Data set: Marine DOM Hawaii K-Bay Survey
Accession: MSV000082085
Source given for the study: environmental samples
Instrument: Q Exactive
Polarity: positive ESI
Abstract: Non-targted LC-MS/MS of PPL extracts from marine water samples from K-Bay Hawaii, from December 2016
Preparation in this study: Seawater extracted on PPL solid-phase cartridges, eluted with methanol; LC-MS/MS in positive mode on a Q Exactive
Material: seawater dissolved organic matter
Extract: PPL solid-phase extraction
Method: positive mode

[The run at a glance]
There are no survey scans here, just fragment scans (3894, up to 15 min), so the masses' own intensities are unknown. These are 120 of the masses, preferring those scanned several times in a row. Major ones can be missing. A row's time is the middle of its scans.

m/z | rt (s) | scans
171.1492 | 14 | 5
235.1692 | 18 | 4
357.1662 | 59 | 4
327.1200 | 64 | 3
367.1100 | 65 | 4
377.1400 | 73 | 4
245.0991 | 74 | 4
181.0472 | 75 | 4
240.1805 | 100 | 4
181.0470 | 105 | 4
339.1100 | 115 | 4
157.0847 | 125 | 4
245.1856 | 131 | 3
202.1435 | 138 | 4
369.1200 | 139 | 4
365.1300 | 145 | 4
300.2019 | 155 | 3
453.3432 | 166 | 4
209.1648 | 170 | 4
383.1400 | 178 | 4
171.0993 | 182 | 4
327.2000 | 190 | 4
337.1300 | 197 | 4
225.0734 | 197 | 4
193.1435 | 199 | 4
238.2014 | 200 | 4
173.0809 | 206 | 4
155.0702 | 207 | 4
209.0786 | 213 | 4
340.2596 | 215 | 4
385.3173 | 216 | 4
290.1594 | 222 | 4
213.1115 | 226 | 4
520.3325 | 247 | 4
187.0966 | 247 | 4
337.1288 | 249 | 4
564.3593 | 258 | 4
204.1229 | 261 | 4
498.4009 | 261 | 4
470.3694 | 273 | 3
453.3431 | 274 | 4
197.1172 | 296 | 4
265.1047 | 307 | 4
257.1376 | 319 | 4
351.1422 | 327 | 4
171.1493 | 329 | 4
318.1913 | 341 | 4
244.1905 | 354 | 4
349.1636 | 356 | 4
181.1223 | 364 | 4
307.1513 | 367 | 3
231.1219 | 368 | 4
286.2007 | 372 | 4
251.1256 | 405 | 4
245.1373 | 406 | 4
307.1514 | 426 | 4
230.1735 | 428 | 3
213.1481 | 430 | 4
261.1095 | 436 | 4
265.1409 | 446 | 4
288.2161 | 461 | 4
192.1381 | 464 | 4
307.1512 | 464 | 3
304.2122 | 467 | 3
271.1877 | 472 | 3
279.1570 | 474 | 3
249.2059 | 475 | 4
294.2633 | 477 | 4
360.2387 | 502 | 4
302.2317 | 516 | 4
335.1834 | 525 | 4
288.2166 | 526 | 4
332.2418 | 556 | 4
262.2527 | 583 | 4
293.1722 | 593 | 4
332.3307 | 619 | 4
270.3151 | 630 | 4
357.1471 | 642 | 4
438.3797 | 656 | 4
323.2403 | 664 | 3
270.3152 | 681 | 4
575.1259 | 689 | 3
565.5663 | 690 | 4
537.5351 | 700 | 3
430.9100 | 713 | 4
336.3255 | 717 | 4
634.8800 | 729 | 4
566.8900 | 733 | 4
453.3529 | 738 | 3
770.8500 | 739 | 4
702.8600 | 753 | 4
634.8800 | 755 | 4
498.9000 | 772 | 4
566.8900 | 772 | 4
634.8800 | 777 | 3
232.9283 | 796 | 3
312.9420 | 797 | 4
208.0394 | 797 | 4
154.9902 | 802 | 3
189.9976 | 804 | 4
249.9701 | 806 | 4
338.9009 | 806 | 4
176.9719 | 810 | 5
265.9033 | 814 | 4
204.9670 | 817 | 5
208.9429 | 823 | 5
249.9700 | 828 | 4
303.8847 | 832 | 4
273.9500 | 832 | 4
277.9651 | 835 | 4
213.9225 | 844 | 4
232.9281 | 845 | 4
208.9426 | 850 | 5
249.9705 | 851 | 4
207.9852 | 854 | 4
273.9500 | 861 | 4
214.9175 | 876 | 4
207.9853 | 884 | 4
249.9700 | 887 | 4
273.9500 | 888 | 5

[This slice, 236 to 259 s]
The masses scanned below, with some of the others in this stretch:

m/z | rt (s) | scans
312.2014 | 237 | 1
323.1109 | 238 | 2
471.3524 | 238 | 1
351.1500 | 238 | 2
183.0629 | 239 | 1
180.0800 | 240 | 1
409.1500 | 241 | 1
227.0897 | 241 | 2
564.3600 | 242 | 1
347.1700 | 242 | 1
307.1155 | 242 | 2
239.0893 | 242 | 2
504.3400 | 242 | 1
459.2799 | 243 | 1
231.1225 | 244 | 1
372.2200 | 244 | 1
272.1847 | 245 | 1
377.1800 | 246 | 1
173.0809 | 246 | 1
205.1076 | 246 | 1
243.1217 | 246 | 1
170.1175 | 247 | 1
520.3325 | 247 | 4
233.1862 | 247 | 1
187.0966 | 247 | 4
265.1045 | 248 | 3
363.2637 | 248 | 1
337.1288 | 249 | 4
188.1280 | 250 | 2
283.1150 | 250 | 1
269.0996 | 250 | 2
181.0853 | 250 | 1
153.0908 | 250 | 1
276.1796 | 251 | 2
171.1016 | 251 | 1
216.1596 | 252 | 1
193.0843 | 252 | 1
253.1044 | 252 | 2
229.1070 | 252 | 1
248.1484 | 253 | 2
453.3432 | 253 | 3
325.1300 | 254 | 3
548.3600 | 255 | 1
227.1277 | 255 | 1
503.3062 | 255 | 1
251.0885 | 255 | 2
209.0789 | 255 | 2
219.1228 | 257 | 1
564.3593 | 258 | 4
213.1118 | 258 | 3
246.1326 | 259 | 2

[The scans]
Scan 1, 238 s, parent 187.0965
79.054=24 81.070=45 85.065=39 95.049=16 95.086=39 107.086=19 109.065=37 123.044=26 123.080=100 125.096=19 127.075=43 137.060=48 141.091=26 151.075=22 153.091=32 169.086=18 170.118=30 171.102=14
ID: Ion formula C9H15O4+; adduct and structure open.
Peak formulas, by exact mass: 169.086 C9H13O3+ loss of H2O; 151.075 C9H11O2+ loss of 2 H2O; 141.091 C8H13O2+ loss of CH2O2; 137.060 C8H9O2+; 127.075 C7H11O2+ loss of C2H4O2; 125.096 C8H13O+ loss of CH2O3; 123.080 C8H11O+ loss of CH2O2 + H2O; 123.044 C7H7O2+; 109.065 C7H9O+ loss of C2H6O3; 107.086 C8H11+ loss of CH4O4; 95.086 C7H11+ loss of C2H4O4; 95.049 C6H7O+ loss of C3H8O3; 85.065 C5H9O+; 81.070 C6H9+; 79.054 C6H7+

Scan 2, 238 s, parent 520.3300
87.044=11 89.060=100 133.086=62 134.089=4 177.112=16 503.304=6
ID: Neutral formula C22H46O12 ([M+NH4]+); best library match undecaethylene glycol, SMILES OCCOCCOCCOCCOCCOCCOCCOCCOCCOCCOCCO. Class: Organooxygen compounds.
Peak formulas, by exact mass: 503.304 C22H47O12+ loss of NH3; 177.112 C8H17O4+ (piece *CCOCCOCCOCCO); 133.086 C6H13O3+ (piece *CCOCCOCCO); 89.060 C4H9O2+ (piece *CCOCCO); 87.044 C4H7O2+

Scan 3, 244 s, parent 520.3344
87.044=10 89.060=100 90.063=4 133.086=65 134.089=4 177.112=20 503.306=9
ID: C22H46O12, seen as [M+NH4]+. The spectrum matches undecaethylene glycol, OCCOCCOCCOCCOCCOCCOCCOCCOCCOCCOCCO (MSI level 2). (Organic oxygen compounds > Organooxygen compounds).
Peak formulas, by exact mass: 503.306 C22H47O12+ loss of NH3; 177.112 C8H17O4+ (piece *CCOCCOCCOCCO); 133.086 C6H13O3+ (piece *CCOCCOCCO); 89.060 C4H9O2+ (piece *CCOCCO); 87.044 C4H7O2+

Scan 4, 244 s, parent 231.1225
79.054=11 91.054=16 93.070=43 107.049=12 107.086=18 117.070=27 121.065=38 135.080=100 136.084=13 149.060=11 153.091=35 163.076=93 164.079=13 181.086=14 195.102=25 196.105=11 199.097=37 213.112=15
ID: C11H19O5+; most likely C11H18O5 as [M+H]+. No structure assigned.
Peak formulas, by exact mass: 213.112 C11H17O4+ loss of H2O; 199.097 C10H15O4+ loss of CH4O; 195.102 C11H15O3+ loss of 2 H2O; 181.086 C10H13O3+; 163.076 C10H11O2+; 153.091 C9H13O2+ loss of C2H6O3; 149.060 C9H9O2+; 135.080 C9H11O+; 121.065 C8H9O+; 117.070 C9H9+; 107.086 C8H11+; 107.049 C7H7O+; 93.070 C7H9+; 91.054 C7H7+; 79.054 C6H7+

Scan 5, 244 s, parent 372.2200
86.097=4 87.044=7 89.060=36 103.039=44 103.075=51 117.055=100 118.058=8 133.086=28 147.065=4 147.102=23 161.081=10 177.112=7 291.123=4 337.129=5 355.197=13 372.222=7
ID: Ion formula C15H34NO9+; adduct and structure open. Class: Carboxylic acids and derivatives.
Peak formulas, by exact mass: 372.222 C15H34NO9+ precursor; 355.197 C15H31O9+ loss of NH3; 177.112 C8H17O4+; 161.081 C7H13O4+; 147.102 C7H15O3+; 147.065 C6H11O4+; 133.086 C6H13O3+; 117.055 C5H9O3+; 103.075 C5H11O2+; 103.039 C4H7O3+; 89.060 C4H9O2+; 87.044 C4H7O2+

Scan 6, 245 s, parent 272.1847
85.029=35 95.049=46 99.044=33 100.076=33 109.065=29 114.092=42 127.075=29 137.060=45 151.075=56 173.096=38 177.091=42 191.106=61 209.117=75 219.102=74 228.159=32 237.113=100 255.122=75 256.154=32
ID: Small ions: 114.092 C6H12NO+, 109.065 C7H9O+, 85.029 C4H5O2+.

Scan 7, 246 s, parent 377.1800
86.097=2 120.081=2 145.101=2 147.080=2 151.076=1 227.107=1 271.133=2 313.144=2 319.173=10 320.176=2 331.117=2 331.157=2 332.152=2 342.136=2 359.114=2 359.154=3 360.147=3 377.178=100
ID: Small ions: 145.101 C11H13+, 120.081 C8H10N+, 86.097 C5H12N+.

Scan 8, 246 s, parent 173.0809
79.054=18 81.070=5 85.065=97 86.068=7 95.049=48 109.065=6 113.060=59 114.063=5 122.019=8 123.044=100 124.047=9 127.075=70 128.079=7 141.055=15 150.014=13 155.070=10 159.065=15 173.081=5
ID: Ion formula C8H13O4+; adduct and structure open.
Peak formulas, by exact mass: 173.081 C8H13O4+ precursor; 159.065 C7H11O4+ loss of CH2; 155.070 C8H11O3+ loss of H2O; 141.055 C7H9O3+ loss of CH4O; 127.075 C7H11O2+ loss of CH2O2; 123.044 C7H7O2+; 113.060 C6H9O2+ loss of C2H4O2; 109.065 C7H9O+ loss of CH2O2 + H2O; 95.049 C6H7O+ loss of C2H6O3; 85.065 C5H9O+ loss of C3H4O3; 81.070 C6H9+ loss of C2H4O4; 79.054 C6H7+ loss of C2H6O4

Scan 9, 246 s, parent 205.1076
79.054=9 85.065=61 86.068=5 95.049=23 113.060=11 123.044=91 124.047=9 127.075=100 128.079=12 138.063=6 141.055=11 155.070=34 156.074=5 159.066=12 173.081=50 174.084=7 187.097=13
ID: C9H17O5+; most likely C9H16O5 as [M+H]+. No structure assigned.
Peak formulas, by exact mass: 187.097 C9H15O4+ loss of H2O; 173.081 C8H13O4+ loss of CH4O; 159.066 C7H11O4+ loss of C2H6O; 155.070 C8H11O3+; 141.055 C7H9O3+; 127.075 C7H11O2+ loss of C2H6O3; 123.044 C7H7O2+; 113.060 C6H9O2+ loss of C3H8O3; 95.049 C6H7O+; 85.065 C5H9O+; 79.054 C6H7+

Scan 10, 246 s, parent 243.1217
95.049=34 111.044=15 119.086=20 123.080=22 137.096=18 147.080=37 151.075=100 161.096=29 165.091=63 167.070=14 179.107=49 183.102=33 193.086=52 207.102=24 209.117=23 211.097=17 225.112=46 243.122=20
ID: C12H19O5+; most likely C12H18O5 as [M+H]+. No structure assigned.
Peak formulas, by exact mass: 243.122 C12H19O5+ precursor; 225.112 C12H17O4+ loss of H2O; 211.097 C11H15O4+ loss of CH4O; 207.102 C12H15O3+ loss of 2 H2O; 193.086 C11H13O3+; 183.102 C10H15O3+ loss of C2H4O2; 179.107 C11H15O2+ loss of CH2O2 + H2O; 167.070 C9H11O3+ loss of C3H8O2; 165.091 C10H13O2+ loss of C2H6O3; 161.096 C11H13O+; 151.075 C9H11O2+ loss of C3H8O3; 147.080 C10H11O+; 137.096 C9H13O+; 123.080 C8H11O+; 119.086 C9H11+; 111.044 C6H7O2+; 95.049 C6H7O+

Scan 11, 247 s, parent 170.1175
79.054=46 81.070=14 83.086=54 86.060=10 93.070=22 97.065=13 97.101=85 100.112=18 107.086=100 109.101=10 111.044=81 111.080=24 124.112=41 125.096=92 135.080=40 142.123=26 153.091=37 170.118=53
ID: Ion formula C9H16NO2+; adduct and structure open.
Peak formulas, by exact mass: 170.118 C9H16NO2+ precursor; 153.091 C9H13O2+ loss of NH3; 142.123 C8H16NO+ loss of CO; 135.080 C9H11O+ loss of H2O + NH3; 125.096 C8H13O+ loss of CH3NO; 124.112 C8H14N+ loss of CH2O2; 111.080 C7H11O+ loss of C2H5NO; 111.044 C6H7O2+ loss of C3H9N; 109.101 C8H13+ loss of CH3NO2; 107.086 C8H11+ loss of CH5NO2; 100.112 C6H14N+ loss of C3H2O2; 97.101 C7H13+ loss of C2H3NO2; 97.065 C6H9O+ loss of C3H7NO; 93.070 C7H9+ loss of C2H7NO2; 86.060 C4H8NO+ loss of C5H8O; 83.086 C6H11+ loss of C3H5NO2; 81.070 C6H9+ loss of C3H7NO2; 79.054 C6H7+ loss of C3H9NO2

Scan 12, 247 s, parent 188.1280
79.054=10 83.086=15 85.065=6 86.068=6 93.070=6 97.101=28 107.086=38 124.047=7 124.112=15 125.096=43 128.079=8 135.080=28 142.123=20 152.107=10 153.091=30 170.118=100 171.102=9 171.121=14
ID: Tentatively 9-amino-9-oxononanoic acid, NC(=O)CCCCCCCC(=O)O (C9H17NO3, [M+H]+). Class: Fatty Acyls.
Ranked candidates for C9H17NO3 [M+H]+: 0.51 9-amino-9-oxononanoic acid, NC(=O)CCCCCCCC(=O)O; 0.07 8-amino-7-oxononanoic acid, CC(N)C(=O)CCCCCC(=O)O; 0.05 8-amino-2-methyl-8-oxooctanoic acid, CC(CCCCCC(N)=O)C(=O)O; 0.37 other
Peak formulas, by exact mass: 171.102 C9H15O3+ loss of NH3; 170.118 C9H16NO2+ loss of H2O; 153.091 C9H13O2+ loss of H2O + NH3; 152.107 C9H14NO+ loss of 2 H2O; 142.123 C8H16NO+ loss of CH2O2; 135.080 C9H11O+ loss of 2 H2O + NH3; 125.096 C8H13O+ loss of CH5NO2; 124.112 C8H14N+ loss of CH2O2 + H2O; 107.086 C8H11+; 97.101 C7H13+ loss of C2H5NO3; 93.070 C7H9+; 85.065 C5H9O+; 83.086 C6H11+; 79.054 C6H7+

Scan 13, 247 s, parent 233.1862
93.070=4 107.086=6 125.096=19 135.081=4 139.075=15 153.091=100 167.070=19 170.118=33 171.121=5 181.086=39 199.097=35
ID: Ion formula C11H25N2O3+; adduct and structure open. Another ion of the same compound would help confirm this. Some main peaks are unassigned, so the spectrum may be mixed.

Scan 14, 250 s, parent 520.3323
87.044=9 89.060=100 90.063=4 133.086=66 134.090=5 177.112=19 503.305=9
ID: [M+NH4]+ of undecaethylene glycol (C22H46O12); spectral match. OCCOCCOCCOCCOCCOCCOCCOCCOCCOCCOCCO. (Organic oxygen compounds / Organooxygen compounds).
Peak formulas, by exact mass: 503.305 C22H47O12+ loss of NH3; 177.112 C8H17O4+ (piece *CCOCCOCCOCCO); 133.086 C6H13O3+ (piece *CCOCCOCCO); 89.060 C4H9O2+ (piece *CCOCCO); 87.044 C4H7O2+

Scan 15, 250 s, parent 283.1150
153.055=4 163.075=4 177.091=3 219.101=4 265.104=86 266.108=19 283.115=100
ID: Ion formula C12H20NaO6+; adduct and structure open.
Peak formulas, by exact mass: 283.115 C12H20NaO6+ precursor; 265.104 C12H18NaO5+ loss of H2O; 177.091 C11H13O2+; 163.075 C10H11O2+; 153.055 C8H9O3+

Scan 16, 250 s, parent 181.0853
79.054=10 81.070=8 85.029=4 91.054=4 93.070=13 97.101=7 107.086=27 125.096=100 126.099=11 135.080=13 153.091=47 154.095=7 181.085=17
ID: Ion formula C10H13O3+; adduct and structure open.
Peak formulas, by exact mass: 181.085 C10H13O3+ precursor; 153.091 C9H13O2+ loss of CO; 135.080 C9H11O+ loss of CH2O2; 125.096 C8H13O+ loss of C2O2; 107.086 C8H11+ loss of C2H2O3; 97.101 C7H13+ loss of C3O3; 93.070 C7H9+ loss of C3H4O3; 91.054 C7H7+ loss of C3H6O3; 85.029 C4H5O2+ loss of C6H8O; 81.070 C6H9+; 79.054 C6H7+

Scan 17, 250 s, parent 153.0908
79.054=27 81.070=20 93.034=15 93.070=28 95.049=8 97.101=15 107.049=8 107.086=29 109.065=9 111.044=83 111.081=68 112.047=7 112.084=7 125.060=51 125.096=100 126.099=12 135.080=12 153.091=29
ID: Ion formula C9H13O2+; adduct and structure open.
Peak formulas, by exact mass: 153.091 C9H13O2+ precursor; 135.080 C9H11O+ loss of H2O; 125.096 C8H13O+ loss of CO; 125.060 C7H9O2+ loss of C2H4; 111.081 C7H11O+ loss of C2H2O; 111.044 C6H7O2+ loss of C3H6; 109.065 C7H9O+ loss of C2H4O; 107.086 C8H11+ loss of CH2O2; 107.049 C7H7O+ loss of C2H6O; 97.101 C7H13+ loss of C2O2; 95.049 C6H7O+ loss of C3H6O; 93.070 C7H9+ loss of C2H4O2; 93.034 C6H5O+ loss of C3H8O; 81.070 C6H9+ loss of C3H4O2; 79.054 C6H7+ loss of C3H6O2

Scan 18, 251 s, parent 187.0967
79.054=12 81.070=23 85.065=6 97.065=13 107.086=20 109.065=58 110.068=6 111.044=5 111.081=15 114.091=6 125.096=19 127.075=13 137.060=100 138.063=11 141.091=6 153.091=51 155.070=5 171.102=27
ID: Comes out with scan 9, and together they fit one molecule, C9H16O5, as [M+H]+ there and [M+H-H2O]+ here. The ion is then C9H15O4+.
Peak formulas, by exact mass: 155.070 C8H11O3+ loss of CH4O; 141.091 C8H13O2+ loss of CH2O2; 137.060 C8H9O2+; 127.075 C7H11O2+ loss of C2H4O2; 125.096 C8H13O+ loss of CH2O3; 111.081 C7H11O+ loss of C2H4O3; 111.044 C6H7O2+ loss of C3H8O2; 109.065 C7H9O+ loss of C2H6O3; 107.086 C8H11+ loss of CH4O4; 97.065 C6H9O+ loss of C3H6O3; 85.065 C5H9O+; 81.070 C6H9+; 79.054 C6H7+

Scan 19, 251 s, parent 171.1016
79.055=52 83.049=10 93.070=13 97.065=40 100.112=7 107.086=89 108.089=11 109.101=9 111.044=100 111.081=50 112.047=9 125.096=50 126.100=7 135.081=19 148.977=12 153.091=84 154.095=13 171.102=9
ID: Comes out with scan 12, and the two masses fit one molecule, C9H17NO3, as [M+H]+ there and [M+H-NH3]+ here. So this ion is probably C9H15O3+.
Peak formulas, by exact mass: 171.102 C9H15O3+ precursor; 153.091 C9H13O2+ loss of H2O; 135.081 C9H11O+ loss of 2 H2O; 125.096 C8H13O+ loss of CH2O2; 111.081 C7H11O+ loss of C2H4O2; 111.044 C6H7O2+ loss of C3H8O; 109.101 C8H13+ loss of CH2O3; 107.086 C8H11+ loss of CH2O2 + H2O; 97.065 C6H9O+ loss of C3H6O2; 93.070 C7H9+ loss of C2H6O3; 83.049 C5H7O+ loss of C4H8O2; 79.055 C6H7+ loss of C3H8O3

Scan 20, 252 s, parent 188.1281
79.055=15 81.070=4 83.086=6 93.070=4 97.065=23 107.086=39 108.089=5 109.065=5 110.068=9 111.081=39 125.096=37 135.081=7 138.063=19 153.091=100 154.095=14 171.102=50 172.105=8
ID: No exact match. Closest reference: gamma-Octanolactone, CCCCC1CCC(=O)O1 ([M+NH4]+ 160.1332), shifted by +27.9949 (+CO). So [M+NH4]+ of C9H14O3. The link is tentative.
Peak formulas, by exact mass: 171.102 C9H15O3+ loss of NH3; 153.091 C9H13O2+ loss of H2O + NH3; 135.081 C9H11O+ loss of 2 H2O + NH3; 125.096 C8H13O+ loss of CH5NO2; 111.081 C7H11O+ loss of C2H7NO2; 109.065 C7H9O+; 107.086 C8H11+; 97.065 C6H9O+ loss of C3H9NO2; 83.086 C6H11+; 81.070 C6H9+; 79.055 C6H7+

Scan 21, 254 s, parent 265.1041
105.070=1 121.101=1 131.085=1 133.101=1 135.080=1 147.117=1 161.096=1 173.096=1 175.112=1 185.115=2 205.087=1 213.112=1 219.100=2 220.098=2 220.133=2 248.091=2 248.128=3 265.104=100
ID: Elutes with scan 10, and the two masses fit one molecule, C12H18O5, as [M+H]+ there and [M+Na]+ here. So this ion is probably C12H18NaO5+.
Peak formulas, by exact mass: 265.104 C12H18NaO5+ precursor; 219.100 C11H16NaO3+ loss of CH2O2; 213.112 C11H17O4+ loss of CHNaO; 205.087 C12H13O3+; 173.096 C12H13O+; 161.096 C11H13O+; 147.117 C11H15+; 135.080 C9H11O+; 133.101 C10H13+; 131.085 C10H11+; 121.101 C9H13+; 105.070 C8H9+

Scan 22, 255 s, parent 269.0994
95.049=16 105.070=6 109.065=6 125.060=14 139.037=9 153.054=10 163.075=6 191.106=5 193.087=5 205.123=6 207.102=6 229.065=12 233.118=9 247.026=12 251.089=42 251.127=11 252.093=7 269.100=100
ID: C11H18NaO6+; most likely C11H18O6 as [M+Na]+. No structure assigned.
Peak formulas, by exact mass: 269.100 C11H18NaO6+ precursor; 251.089 C11H16NaO5+ loss of H2O; 193.087 C11H13O3+; 163.075 C10H11O2+; 139.037 C5H8NaO3+; 125.060 C7H9O2+; 109.065 C7H9O+; 105.070 C8H9+; 95.049 C6H7O+

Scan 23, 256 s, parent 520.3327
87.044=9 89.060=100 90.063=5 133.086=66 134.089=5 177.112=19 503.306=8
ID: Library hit: undecaethylene glycol; C22H46O12; [M+NH4]+; OCCOCCOCCOCCOCCOCCOCCOCCOCCOCCOCCO. Compound class: Organooxygen compounds.
Peak formulas, by exact mass: 503.306 C22H47O12+ loss of NH3; 177.112 C8H17O4+ (piece *CCOCCOCCOCCO); 133.086 C6H13O3+ (piece *CCOCCOCCO); 89.060 C4H9O2+ (piece *CCOCCO); 87.044 C4H7O2+

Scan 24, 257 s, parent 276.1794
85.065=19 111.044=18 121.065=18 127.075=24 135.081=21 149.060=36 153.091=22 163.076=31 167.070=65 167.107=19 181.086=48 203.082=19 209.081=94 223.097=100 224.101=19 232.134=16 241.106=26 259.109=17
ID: Small ions: 85.065 C5H9O+.

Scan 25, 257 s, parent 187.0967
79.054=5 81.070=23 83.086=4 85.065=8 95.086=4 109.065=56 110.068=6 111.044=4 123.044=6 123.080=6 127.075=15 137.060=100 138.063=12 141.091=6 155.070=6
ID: Appears at about the same time as scan 9, and together they fit one molecule, C9H16O5, as [M+H]+ there and [M+H-H2O]+ here. That would make the ion C9H15O4+.
Peak formulas, by exact mass: 155.070 C8H11O3+ loss of CH4O; 137.060 C8H9O2+; 127.075 C7H11O2+ loss of C2H4O2; 109.065 C7H9O+ loss of C2H6O3; 85.065 C5H9O+; 81.070 C6H9+; 79.054 C6H7+

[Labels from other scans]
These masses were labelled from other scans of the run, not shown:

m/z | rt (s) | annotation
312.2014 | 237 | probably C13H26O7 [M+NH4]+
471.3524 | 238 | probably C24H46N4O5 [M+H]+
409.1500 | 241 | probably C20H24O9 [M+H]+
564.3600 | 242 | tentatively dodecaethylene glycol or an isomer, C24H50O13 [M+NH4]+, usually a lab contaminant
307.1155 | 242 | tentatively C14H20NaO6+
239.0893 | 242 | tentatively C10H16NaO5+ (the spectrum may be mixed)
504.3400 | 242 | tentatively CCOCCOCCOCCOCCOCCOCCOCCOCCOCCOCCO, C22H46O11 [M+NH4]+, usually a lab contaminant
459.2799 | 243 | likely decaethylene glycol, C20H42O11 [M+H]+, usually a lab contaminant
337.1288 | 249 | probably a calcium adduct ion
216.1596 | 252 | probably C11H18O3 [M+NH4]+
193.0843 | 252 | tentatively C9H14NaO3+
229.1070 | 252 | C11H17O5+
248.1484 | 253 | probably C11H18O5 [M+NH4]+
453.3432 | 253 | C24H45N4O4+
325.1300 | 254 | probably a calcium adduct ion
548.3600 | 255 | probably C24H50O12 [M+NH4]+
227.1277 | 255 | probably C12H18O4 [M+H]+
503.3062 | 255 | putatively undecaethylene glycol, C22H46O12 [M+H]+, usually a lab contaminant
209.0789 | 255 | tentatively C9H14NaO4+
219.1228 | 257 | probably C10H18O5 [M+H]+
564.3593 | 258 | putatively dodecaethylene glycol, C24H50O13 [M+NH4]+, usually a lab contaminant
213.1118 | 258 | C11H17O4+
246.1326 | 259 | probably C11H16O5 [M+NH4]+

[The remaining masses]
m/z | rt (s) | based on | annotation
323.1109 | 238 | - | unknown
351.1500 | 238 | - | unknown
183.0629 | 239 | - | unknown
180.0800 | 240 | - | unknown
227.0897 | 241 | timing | probably [M+Na]+ of the molecule that gives 205.1076 (C9H16O5)
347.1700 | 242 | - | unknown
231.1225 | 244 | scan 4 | probably C11H18O5 [M+H]+
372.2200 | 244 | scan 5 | C15H34NO9+
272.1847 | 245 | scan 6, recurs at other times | unknown (perhaps background, or a peak's tail)
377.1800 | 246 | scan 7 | unknown
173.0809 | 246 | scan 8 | C8H13O4+
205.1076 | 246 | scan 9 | probably C9H16O5 [M+H]+
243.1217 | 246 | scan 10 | probably C12H18O5 [M+H]+
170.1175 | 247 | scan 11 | C9H16NO2+
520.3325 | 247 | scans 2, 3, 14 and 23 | putatively undecaethylene glycol, C22H46O12 [M+NH4]+, usually a lab contaminant
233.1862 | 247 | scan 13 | probably C11H25N2O3+ (the spectrum may be mixed)
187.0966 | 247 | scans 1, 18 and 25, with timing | probably [M+H-H2O]+ of the molecule that gives 205.1076 (C9H16O5)
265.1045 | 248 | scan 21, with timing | probably [M+Na]+ of the molecule that gives 243.1217 (C12H18O5)
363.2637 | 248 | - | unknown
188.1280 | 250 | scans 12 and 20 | tentatively 9-amino-9-oxononanoic acid, C9H17NO3 [M+H]+
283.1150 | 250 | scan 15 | C12H20NaO6+
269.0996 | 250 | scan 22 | probably C11H18O6 [M+Na]+
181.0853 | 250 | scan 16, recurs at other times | C10H13O3+ (perhaps background, or a peak's tail)
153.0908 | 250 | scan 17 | C9H13O2+
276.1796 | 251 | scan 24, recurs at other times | unknown (perhaps background, or a peak's tail)
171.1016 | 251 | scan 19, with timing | probably [M+H-NH3]+ of the molecule that gives 188.1280 (tentatively 9-amino-9-oxononanoic acid)
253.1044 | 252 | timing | probably [M+Na]+ of the molecule that gives 248.1484 (C11H18O5)
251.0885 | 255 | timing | probably [M+Na]+ of the molecule that gives 246.1326 (C11H16O5)

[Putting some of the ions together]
- At 246 s, 3 masses probably come from one molecule, C9H16O5: 205.1076 [M+H]+, 227.0897 [M+Na]+ and 187.0966 [M+H-H2O]+.
- At 246 s, 2 masses probably come from one molecule, C12H18O5: 243.1217 [M+H]+ and 265.1045 [M+Na]+.
- At 250 s, 2 masses probably come from one molecule, tentatively 9-amino-9-oxononanoic acid (C9H17NO3): 188.1280 [M+H]+ and 171.1016 [M+H-NH3]+.
- At 253 s, 2 masses probably come from one molecule, C11H18O5: 248.1484 [M+NH4]+ and 253.1044 [M+Na]+.
- At 259 s, 2 masses probably come from one molecule, C11H16O5: 246.1326 [M+NH4]+ and 251.0885 [M+Na]+.